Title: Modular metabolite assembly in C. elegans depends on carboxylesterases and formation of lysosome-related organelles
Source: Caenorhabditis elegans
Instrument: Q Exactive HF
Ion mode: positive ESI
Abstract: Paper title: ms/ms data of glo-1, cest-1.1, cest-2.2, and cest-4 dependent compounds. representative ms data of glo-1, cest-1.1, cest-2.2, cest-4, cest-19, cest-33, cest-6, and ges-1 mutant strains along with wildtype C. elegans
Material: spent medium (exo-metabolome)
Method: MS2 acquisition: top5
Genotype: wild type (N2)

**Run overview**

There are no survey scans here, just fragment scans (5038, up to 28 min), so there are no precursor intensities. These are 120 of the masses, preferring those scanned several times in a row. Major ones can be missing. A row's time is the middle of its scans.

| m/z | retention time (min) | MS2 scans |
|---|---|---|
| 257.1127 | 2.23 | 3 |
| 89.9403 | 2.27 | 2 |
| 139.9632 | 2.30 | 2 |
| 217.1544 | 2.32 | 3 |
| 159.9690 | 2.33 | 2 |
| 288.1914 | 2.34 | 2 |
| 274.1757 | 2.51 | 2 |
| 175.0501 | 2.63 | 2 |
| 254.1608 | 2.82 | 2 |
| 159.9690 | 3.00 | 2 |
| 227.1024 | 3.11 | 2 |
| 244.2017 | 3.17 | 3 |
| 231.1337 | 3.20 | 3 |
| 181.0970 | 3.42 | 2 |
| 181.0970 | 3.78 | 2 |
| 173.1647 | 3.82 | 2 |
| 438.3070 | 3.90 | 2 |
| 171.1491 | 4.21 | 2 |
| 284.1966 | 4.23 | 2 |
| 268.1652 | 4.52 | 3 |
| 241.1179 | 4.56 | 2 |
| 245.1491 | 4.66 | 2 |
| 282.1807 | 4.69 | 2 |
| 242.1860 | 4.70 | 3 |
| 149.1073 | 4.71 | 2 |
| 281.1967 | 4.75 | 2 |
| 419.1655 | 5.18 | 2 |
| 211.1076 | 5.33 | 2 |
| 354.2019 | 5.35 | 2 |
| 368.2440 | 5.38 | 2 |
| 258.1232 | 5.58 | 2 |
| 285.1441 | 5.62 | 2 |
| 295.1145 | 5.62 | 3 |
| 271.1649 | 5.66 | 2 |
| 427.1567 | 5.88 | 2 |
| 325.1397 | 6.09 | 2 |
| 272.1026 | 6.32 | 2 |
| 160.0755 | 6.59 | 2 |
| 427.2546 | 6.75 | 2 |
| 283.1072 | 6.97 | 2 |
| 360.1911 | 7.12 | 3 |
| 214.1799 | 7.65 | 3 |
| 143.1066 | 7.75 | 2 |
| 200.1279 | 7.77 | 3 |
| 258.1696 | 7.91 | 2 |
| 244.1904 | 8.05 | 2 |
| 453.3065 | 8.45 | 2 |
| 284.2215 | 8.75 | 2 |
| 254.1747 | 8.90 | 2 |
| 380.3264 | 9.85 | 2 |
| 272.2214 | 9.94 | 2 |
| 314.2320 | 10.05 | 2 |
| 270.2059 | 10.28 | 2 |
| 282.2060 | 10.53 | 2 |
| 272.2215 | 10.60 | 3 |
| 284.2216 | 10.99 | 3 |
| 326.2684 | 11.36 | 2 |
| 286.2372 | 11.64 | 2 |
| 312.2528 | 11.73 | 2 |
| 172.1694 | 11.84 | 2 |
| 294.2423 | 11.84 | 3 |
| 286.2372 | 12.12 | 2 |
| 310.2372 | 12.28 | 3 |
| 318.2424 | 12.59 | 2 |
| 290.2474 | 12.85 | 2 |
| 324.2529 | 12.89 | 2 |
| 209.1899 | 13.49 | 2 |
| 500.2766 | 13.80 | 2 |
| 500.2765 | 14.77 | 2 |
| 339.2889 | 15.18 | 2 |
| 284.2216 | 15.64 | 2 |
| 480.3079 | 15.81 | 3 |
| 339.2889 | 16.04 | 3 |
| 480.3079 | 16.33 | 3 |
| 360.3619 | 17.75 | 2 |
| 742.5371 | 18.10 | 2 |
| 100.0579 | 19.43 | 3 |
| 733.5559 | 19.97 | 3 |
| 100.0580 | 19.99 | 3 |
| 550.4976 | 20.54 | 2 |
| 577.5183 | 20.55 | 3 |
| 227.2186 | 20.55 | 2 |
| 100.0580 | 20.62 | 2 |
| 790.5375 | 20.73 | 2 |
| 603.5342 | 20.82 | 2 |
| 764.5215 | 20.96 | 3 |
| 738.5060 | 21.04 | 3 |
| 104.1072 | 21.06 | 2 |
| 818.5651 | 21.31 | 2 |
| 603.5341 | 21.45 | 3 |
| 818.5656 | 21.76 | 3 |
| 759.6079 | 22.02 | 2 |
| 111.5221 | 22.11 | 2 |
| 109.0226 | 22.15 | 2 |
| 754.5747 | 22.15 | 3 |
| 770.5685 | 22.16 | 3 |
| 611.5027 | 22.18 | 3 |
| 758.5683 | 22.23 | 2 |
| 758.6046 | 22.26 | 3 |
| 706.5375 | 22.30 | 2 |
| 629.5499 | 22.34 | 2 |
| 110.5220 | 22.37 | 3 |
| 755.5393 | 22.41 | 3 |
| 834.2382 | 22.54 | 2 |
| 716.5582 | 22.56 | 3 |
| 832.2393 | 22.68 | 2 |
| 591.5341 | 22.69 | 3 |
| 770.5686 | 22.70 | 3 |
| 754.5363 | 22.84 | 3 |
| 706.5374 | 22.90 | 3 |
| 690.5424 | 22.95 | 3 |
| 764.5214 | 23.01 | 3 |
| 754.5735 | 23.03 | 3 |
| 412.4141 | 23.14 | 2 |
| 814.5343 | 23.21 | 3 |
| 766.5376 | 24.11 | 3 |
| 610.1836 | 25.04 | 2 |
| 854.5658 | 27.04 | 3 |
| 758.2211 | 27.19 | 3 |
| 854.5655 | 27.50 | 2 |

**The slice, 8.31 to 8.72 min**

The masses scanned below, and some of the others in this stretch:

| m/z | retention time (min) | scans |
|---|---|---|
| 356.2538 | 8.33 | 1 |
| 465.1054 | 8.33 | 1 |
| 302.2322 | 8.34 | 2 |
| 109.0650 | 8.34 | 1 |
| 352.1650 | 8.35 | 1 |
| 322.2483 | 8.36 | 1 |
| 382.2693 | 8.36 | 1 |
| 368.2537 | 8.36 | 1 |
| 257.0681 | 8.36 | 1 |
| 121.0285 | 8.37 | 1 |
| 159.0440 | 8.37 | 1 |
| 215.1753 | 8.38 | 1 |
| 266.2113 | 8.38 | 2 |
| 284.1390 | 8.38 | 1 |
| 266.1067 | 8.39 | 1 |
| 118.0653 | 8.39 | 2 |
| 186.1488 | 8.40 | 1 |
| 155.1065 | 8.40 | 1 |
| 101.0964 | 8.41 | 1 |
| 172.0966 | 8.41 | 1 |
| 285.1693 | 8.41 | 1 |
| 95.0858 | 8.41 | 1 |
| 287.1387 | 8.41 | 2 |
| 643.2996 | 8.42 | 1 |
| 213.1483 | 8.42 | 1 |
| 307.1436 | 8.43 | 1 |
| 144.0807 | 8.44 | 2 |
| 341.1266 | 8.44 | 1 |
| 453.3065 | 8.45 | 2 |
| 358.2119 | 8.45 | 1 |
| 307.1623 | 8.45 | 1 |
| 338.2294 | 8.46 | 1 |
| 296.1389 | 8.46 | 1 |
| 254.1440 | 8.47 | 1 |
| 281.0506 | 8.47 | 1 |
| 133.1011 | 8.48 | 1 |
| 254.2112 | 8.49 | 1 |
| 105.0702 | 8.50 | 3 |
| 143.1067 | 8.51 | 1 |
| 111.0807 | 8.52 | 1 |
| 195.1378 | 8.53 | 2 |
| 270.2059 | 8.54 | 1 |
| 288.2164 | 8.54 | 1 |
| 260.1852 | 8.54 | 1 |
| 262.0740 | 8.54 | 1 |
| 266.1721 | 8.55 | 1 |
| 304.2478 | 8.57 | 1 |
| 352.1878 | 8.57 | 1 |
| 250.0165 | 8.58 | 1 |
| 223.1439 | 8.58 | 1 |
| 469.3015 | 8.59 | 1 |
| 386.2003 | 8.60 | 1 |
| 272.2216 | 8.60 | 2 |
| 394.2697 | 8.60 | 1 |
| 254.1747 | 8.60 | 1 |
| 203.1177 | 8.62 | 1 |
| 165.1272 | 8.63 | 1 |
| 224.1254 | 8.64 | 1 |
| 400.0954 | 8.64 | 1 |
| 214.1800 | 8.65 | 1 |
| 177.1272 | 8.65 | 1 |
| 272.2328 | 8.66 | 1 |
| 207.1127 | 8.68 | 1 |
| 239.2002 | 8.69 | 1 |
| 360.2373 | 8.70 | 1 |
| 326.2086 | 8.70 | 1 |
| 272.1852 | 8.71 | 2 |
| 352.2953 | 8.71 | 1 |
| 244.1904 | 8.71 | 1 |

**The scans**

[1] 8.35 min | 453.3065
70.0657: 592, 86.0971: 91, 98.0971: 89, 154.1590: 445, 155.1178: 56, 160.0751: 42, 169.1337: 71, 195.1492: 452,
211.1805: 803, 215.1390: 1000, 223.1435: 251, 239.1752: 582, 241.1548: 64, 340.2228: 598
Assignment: Ion C23H41N4O5+, likely [M+H]+ of C23H40N4O5; structure open. (p = 0.93).
Peak formulas, by exact mass:
70.0657 C4H8N+
86.0971 C5H12N+
98.0971 C6H12N+
154.1590 C10H20N+
155.1178 C8H15N2O+
169.1337 C9H17N2O+
195.1492 C11H19N2O+
211.1805 C12H23N2O+
215.1390 C10H19N2O3+
239.1752 C13H23N2O2+
241.1548 C12H21N2O3+

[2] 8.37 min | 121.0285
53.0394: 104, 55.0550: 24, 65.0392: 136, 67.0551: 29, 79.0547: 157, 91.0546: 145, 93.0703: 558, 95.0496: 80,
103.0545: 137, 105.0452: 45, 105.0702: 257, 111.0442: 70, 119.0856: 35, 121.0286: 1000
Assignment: The ion is C7H5O2+.

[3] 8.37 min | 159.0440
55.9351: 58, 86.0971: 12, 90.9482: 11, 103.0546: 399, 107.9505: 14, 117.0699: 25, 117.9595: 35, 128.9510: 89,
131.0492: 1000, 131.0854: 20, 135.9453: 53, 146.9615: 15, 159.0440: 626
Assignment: The ion is C10H7O2+. (p = 1.00).
Candidates for C10H6O2 [M+H]+, with the chance of each:
1,2-Naphthoquinone, O=C1C=Cc2ccccc2C1=O (11%)
1,4-Naphthoquinone, O=C1C=CC(=O)c2ccccc21 (7%)
3-methylideneindene-1,2-dione, C=C1C(=O)C(=O)c2ccccc21 (5%)
not listed (77%)
Peak formulas, by exact mass:
103.0546 C8H7+
131.0492 C9H7O+
159.0440 C10H7O2+ (precursor)

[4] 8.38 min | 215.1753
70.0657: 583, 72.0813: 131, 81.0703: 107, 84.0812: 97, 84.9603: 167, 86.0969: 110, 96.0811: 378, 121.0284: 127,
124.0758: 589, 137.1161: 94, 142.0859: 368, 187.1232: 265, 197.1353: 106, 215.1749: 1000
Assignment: Ion formula probably C11H23N2O2+. (p = 0.70).
Peak formulas, by exact mass:
70.0657 C4H8N+
72.0813 C4H10N+
81.0703 C6H9+
84.0812 C5H10N+
86.0969 C5H12N+
96.0811 C6H10N+
142.0859 C7H12NO2+
215.1749 C11H23N2O2+ (precursor)

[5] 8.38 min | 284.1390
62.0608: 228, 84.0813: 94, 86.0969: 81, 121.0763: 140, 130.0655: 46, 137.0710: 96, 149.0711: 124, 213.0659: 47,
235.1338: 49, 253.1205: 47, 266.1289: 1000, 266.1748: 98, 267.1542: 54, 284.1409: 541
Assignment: The ion is C16H18N3O2+. (p = 0.96).
Peak formulas, by exact mass:
62.0608 C2H8NO+
84.0813 C5H10N+
86.0969 C5H12N+
121.0763 C7H9N2+
130.0655 C9H8N+
137.0710 C7H9N2O+
149.0711 C8H9N2O+
213.0659 C12H9N2O2+
266.1289 C16H16N3O+
284.1409 C16H18N3O2+ (precursor)

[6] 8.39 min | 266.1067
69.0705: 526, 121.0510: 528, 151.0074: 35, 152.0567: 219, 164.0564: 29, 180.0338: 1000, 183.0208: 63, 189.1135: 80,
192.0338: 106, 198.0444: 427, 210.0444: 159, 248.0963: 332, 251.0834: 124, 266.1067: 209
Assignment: Ion C11H16N5OS+, likely [M+H]+ of C11H15N5OS; structure open. (p = 0.95). Class: Imidazopyrimidines.
Candidates for C11H15N5OS [M+H]+, with the chance of each:
CC(C)=CCNc1nc(S(C)=O)nc2nc[nH]c12 (in silico) (21%)
not listed (79%)
Peak formulas, by exact mass:
69.0705 C5H9+
121.0510 C5H5N4+
152.0567 C5H6N5O+
180.0338 C6H6N5S+
189.1135 C10H13N4+
192.0338 C7H6N5S+
198.0444 C6H8N5OS+
210.0444 C7H8N5OS+
248.0963 C11H14N5S+
251.0834 C10H13N5OS+•
266.1067 C11H16N5OS+ (precursor)

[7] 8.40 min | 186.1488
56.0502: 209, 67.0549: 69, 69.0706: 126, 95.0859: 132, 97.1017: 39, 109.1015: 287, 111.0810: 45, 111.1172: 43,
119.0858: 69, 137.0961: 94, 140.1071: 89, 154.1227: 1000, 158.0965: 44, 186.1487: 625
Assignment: Ion C10H20NO2+, likely [M+H]+ of C10H19NO2; structure open. (p = 0.91).
Candidates for C10H19NO2 [M+H]+, with the chance of each:
methyl 2-[1-(aminomethyl)cyclohexyl]acetate, COC(=O)CC1(CN)CCCCC1 (50%)
not listed (50%)
Peak formulas, by exact mass:
56.0502 C3H6N+
67.0549 C5H7+
69.0706 C5H9+
95.0859 C7H11+
109.1015 C8H13+
111.0810 C7H11O+
111.1172 C8H15+
119.0858 C9H11+
137.0961 C9H13O+
140.1071 C8H14NO+
154.1227 C9H16NO+
186.1487 C10H20NO2+ (precursor)

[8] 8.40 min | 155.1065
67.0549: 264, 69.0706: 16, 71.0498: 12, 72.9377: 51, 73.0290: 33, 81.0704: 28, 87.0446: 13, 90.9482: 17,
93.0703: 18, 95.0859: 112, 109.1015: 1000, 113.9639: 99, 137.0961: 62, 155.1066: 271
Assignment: Ion C9H15O2+, likely [M+H]+ of C9H14O2; structure open. (p = 0.91).
Peak formulas, by exact mass:
67.0549 C5H7+
95.0859 C7H11+
109.1015 C8H13+
137.0961 C9H13O+
155.1066 C9H15O2+ (precursor)

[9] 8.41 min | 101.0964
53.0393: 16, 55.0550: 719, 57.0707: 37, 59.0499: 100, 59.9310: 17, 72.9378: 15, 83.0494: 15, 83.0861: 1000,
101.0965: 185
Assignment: Ion C6H13O+, likely [M+H]+ of C6H12O; structure open. (p = 0.74).
Peak formulas, by exact mass:
55.0550 C4H7+
59.0499 C3H7O+
83.0861 C6H11+
101.0965 C6H13O+ (precursor)

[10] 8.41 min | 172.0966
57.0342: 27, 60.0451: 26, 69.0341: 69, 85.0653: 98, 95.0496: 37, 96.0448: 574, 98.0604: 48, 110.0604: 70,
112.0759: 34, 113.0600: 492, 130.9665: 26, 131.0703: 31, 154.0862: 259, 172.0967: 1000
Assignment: The ion is C8H14NO3+. May be an in-source fragment. (p = 0.99).
Peak formulas, by exact mass:
57.0342 C3H5O+
60.0451 C2H6NO+
69.0341 C4H5O+
85.0653 C5H9O+
95.0496 C6H7O+
96.0448 C5H6NO+
98.0604 C5H8NO+
110.0604 C6H8NO+
112.0759 C6H10NO+
113.0600 C6H9O2+
131.0703 C6H11O3+
154.0862 C8H12NO2+
172.0967 C8H14NO3+ (precursor)

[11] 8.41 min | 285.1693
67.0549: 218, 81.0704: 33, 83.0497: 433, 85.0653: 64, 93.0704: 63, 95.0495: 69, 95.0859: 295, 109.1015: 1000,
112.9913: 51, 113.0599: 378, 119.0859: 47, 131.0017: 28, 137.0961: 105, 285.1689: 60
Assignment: The ion is C15H25O5+. (p = 0.94).
Candidates for C15H26O6 [M+H-H2O]+, with the chance of each:
ascr#3, CC(CCCCC=CC(=O)O)OC1OC(C)C(O)CC1O (11%)
not listed (89%)
Peak formulas, by exact mass:
67.0549 C5H7+
83.0497 C5H7O+
85.0653 C5H9O+
93.0704 C7H9+
95.0495 C6H7O+
95.0859 C7H11+
109.1015 C8H13+
113.0599 C6H9O2+
119.0859 C9H11+
137.0961 C9H13O+
285.1689 C15H25O5+ (precursor)

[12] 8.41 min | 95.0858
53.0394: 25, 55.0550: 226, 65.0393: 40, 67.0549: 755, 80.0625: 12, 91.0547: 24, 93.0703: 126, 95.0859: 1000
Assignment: The ion is C7H11+. (p = 1.00).
Peak formulas, by exact mass:
55.0550 C4H7+
65.0393 C5H5+
67.0549 C5H7+
95.0859 C7H11+ (precursor)

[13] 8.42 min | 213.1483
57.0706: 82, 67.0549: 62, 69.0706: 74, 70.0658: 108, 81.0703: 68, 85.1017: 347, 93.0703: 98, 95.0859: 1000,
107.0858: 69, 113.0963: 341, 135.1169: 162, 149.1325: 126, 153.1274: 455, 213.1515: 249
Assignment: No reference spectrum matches. Formula: undetermined. Losses from the precursor: C2H4O2 to 153.1274, CH2O2 + H2O to 149.1325. Low-mass fragments fit 153.1274 C10H17O+, 149.1325 C11H17+, 135.1169 C10H15+, 113.0963 C7H13O+, 107.0858 C8H11+, 95.0859 C7H11+, 93.0703 C7H9+, 85.1017 C6H13+, 81.0703 C6H9+, 69.0706 C5H9+, 67.0549 C5H7+.

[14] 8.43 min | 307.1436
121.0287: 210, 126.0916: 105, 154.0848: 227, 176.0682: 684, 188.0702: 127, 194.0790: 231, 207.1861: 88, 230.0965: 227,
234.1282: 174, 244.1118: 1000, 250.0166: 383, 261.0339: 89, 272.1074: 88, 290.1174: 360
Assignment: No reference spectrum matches. Formula: undetermined. Losses from the precursor: NH3 to 290.1174. Low-mass fragments fit 126.0916 C7H12NO+.

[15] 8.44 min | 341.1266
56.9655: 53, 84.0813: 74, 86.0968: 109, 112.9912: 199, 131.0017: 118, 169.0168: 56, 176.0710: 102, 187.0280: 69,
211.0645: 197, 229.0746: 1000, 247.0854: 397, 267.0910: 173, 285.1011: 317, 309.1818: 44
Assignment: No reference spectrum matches. Formula: undetermined. Low-mass fragments fit 86.0968 C5H12N+, 84.0813 C5H10N+.

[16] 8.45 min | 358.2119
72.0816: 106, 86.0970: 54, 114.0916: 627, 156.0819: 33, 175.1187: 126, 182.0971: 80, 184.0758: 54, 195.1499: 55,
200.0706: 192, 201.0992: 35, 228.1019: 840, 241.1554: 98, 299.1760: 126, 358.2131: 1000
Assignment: Best formula C20H27N3O3 as [M+H]+; not identified further.
Peak formulas, by exact mass:
72.0816 C4H10N+
86.0970 C5H12N+
114.0916 C6H12NO+
182.0971 C13H12N+
184.0758 C12H10NO+
195.1499 C11H19N2O+
200.0706 C12H10NO2+
228.1019 C14H14NO2+
241.1554 C12H21N2O3+
299.1760 C18H23N2O2+
358.2131 C20H28N3O3+ (precursor)

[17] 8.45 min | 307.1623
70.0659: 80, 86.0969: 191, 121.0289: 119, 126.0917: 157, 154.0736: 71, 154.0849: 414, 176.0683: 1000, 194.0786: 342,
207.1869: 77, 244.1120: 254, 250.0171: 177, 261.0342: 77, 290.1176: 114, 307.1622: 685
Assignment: Ion formula probably C14H24N2NaO4+. (p = 0.51).
Peak formulas, by exact mass:
70.0659 C4H8N+
86.0969 C5H12N+
121.0289 C7H5O2+
126.0917 C7H12NO+
154.0849 C6H13NNaO2+
176.0683 C8H11NNaO2+
194.0786 C8H13NNaO3+
307.1622 C14H24N2NaO4+ (precursor)

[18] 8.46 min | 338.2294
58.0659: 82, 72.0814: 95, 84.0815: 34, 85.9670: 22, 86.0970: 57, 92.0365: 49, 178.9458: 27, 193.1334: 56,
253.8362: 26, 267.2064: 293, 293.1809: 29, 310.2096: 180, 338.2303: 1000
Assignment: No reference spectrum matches. Formula: undetermined. Low-mass fragments fit 86.0970 C5H12N+, 84.0815 C5H10N+, 72.0814 C4H10N+.

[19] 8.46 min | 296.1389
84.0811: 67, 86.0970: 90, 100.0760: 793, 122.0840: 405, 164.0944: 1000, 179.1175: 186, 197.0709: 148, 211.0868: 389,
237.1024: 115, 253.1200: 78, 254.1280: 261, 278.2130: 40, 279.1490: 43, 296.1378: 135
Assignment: Ion C17H18N3O2+; neutral C17H17N3O2, RDBE 11; structure open.
Peak formulas, by exact mass:
84.0811 C5H10N+
86.0970 C5H12N+
100.0760 C5H10NO+
122.0840 C7H10N2+•
164.0944 C9H12N2O+•
197.0709 C12H9N2O+
211.0868 C13H11N2O+
237.1024 C15H13N2O+
296.1378 C17H18N3O2+ (precursor)

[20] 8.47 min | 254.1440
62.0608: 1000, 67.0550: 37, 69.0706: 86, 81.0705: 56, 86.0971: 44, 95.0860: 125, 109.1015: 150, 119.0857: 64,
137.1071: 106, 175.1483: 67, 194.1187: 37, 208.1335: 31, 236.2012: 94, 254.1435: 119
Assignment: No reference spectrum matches. Formula: undetermined. Low-mass fragments fit 119.0857 C9H11+, 109.1015 C8H13+, 95.0860 C7H11+, 81.0705 C6H9+, 69.0706 C5H9+.

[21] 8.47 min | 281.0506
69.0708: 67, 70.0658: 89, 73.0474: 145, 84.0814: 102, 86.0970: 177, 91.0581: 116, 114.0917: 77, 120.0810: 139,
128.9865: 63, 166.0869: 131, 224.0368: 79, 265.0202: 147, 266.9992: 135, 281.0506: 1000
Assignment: Reads as siloxane background ion. A better scan would help confirm this. (p = 0.93)

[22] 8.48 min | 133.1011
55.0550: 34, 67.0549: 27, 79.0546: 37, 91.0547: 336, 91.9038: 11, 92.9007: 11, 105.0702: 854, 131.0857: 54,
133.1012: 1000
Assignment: The ion is C10H13+. (p = 1.00).
Peak formulas, by exact mass:
79.0546 C6H7+
91.0547 C7H7+
105.0702 C8H9+
133.1012 C10H13+ (precursor)

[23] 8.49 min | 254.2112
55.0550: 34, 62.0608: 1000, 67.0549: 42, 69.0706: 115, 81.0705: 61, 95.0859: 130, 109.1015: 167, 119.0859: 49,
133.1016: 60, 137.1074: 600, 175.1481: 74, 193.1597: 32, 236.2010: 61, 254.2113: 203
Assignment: Level 3: NAE 13:2 | C15H27NO2 | [M+H]+.
Peak formulas, by exact mass:
62.0608 C2H8NO+
67.0549 C5H7+
69.0706 C5H9+
81.0705 C6H9+
95.0859 C7H11+
109.1015 C8H13+
119.0859 C9H11+
133.1016 C10H13+
175.1481 C13H19+
236.2010 C15H26NO+
254.2113 C15H28NO2+ (precursor)

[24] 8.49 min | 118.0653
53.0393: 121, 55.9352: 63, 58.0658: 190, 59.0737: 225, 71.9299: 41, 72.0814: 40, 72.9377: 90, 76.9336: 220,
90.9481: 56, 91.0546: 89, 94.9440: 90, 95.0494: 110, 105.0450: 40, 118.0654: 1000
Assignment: The ion is C8H8N+.

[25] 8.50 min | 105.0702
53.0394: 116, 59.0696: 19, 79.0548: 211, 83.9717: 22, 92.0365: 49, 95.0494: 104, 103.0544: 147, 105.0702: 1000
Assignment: The ion is C8H9+. (p = 1.00).
Peak formulas, by exact mass:
53.0394 C4H5+
79.0548 C6H7+
105.0702 C8H9+ (precursor)

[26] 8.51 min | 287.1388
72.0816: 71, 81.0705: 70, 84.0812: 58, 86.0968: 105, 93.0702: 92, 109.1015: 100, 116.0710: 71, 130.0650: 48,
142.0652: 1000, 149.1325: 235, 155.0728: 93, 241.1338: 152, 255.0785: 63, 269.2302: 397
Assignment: Ion C16H19N2O3+, likely [M+H]+ of C16H18N2O3; structure open. (p = 0.88).
Peak formulas, by exact mass:
72.0816 C4H10N+
81.0705 C6H9+
84.0812 C5H10N+
86.0968 C5H12N+
93.0702 C7H9+
109.1015 C8H13+
116.0710 C5H10NO2+
130.0650 C9H8N+
142.0652 C10H8N+
241.1338 C15H17N2O+

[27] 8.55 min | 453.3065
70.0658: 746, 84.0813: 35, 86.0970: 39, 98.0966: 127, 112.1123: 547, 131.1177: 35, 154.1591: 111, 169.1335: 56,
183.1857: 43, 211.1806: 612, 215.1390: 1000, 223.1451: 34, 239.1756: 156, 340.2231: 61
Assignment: Ion C23H41N4O5+, likely [M+H]+ of C23H40N4O5; structure open. (p = 0.86).
Peak formulas, by exact mass:
70.0658 C4H8N+
98.0966 C6H12N+
112.1123 C7H14N+
154.1591 C10H20N+
169.1335 C9H17N2O+
183.1857 C11H23N2+
211.1806 C12H23N2O+
215.1390 C10H19N2O3+
239.1756 C13H23N2O2+
340.2231 C17H30N3O4+

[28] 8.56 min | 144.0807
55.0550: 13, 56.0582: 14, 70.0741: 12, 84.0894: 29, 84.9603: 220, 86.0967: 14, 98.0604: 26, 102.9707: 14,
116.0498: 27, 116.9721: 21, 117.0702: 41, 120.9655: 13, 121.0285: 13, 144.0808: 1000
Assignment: Ion formula probably C10H10N+.

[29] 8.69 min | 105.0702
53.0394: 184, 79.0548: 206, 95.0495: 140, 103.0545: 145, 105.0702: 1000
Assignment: The ion is C8H9+. (p = 1.00).
Peak formulas, by exact mass:
53.0394 C4H5+
79.0548 C6H7+
105.0702 C8H9+ (precursor)

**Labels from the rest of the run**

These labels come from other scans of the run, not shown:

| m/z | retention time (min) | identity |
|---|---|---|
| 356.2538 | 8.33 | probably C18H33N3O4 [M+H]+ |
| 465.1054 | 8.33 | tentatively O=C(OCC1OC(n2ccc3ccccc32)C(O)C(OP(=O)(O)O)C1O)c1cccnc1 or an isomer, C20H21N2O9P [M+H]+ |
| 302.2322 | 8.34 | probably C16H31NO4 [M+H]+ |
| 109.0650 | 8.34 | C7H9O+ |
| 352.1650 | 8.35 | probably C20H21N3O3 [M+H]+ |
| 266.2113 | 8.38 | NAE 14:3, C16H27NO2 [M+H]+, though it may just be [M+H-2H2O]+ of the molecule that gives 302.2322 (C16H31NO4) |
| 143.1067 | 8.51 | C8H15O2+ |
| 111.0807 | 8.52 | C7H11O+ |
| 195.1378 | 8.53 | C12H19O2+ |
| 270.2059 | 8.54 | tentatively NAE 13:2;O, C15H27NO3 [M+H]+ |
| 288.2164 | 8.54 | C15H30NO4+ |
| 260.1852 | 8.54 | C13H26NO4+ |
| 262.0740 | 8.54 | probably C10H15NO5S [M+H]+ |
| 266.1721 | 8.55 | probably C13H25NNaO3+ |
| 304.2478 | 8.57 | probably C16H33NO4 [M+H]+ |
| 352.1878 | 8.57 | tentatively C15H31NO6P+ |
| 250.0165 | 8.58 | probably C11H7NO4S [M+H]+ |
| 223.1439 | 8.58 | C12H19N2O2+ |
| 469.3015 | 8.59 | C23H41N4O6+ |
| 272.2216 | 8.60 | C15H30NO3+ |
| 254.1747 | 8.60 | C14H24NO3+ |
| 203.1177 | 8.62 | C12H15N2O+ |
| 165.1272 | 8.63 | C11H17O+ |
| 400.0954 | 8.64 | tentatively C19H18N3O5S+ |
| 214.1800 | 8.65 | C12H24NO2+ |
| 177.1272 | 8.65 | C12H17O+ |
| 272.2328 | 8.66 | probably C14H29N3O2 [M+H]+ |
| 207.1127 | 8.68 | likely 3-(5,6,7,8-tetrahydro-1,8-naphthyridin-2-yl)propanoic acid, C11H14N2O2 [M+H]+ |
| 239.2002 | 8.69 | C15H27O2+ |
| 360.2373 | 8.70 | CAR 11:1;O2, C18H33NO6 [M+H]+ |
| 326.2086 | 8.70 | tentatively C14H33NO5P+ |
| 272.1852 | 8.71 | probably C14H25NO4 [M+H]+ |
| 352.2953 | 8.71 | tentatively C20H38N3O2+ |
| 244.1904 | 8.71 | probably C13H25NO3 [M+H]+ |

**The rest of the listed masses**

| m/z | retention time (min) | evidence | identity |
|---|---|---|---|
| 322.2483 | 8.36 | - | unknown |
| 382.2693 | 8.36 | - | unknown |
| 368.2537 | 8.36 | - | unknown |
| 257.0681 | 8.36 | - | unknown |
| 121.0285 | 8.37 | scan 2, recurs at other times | probably C7H5O2+ (perhaps background, or a peak's tail) |
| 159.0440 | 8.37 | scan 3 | C10H7O2+ |
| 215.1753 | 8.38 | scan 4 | tentatively C11H23N2O2+ |
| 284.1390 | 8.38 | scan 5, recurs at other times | C16H18N3O2+ (perhaps background, or a peak's tail) |
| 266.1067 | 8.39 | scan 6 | probably C11H15N5OS [M+H]+ |
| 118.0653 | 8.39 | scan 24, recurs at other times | probably C8H8N+ (perhaps background, or a peak's tail) |
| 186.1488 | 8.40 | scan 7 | probably C10H19NO2 [M+H]+ |
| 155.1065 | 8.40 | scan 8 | probably C9H14O2 [M+H]+ |
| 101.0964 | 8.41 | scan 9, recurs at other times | probably C6H12O [M+H]+ (perhaps background, or a peak's tail) |
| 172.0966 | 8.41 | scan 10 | C8H14NO3+ |
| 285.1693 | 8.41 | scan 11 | C15H25O5+ |
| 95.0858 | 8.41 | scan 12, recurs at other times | C7H11+ (perhaps background, or a peak's tail) |
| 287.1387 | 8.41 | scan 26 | probably C16H18N2O3 [M+H]+ |
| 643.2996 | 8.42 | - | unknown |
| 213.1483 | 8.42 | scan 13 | unknown |
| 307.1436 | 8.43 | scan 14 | unknown |
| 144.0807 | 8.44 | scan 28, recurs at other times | tentatively C10H10N+ (perhaps background, or a peak's tail) |
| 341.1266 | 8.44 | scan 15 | unknown |
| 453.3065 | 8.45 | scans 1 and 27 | probably C23H40N4O5 [M+H]+ |
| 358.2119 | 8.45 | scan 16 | probably C20H27N3O3 [M+H]+ |
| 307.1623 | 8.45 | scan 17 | tentatively C14H24N2NaO4+ |
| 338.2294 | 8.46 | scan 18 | unknown |
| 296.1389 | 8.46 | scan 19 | C17H18N3O2+ |
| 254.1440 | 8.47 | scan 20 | unknown |
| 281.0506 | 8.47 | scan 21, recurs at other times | probably a siloxane background ion (perhaps background, or a peak's tail) |
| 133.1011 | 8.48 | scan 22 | C10H13+ |
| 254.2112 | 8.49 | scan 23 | NAE 13:2, C15H27NO2 [M+H]+ |
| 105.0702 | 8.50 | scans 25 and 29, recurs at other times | C8H9+ (perhaps background, or a peak's tail) |
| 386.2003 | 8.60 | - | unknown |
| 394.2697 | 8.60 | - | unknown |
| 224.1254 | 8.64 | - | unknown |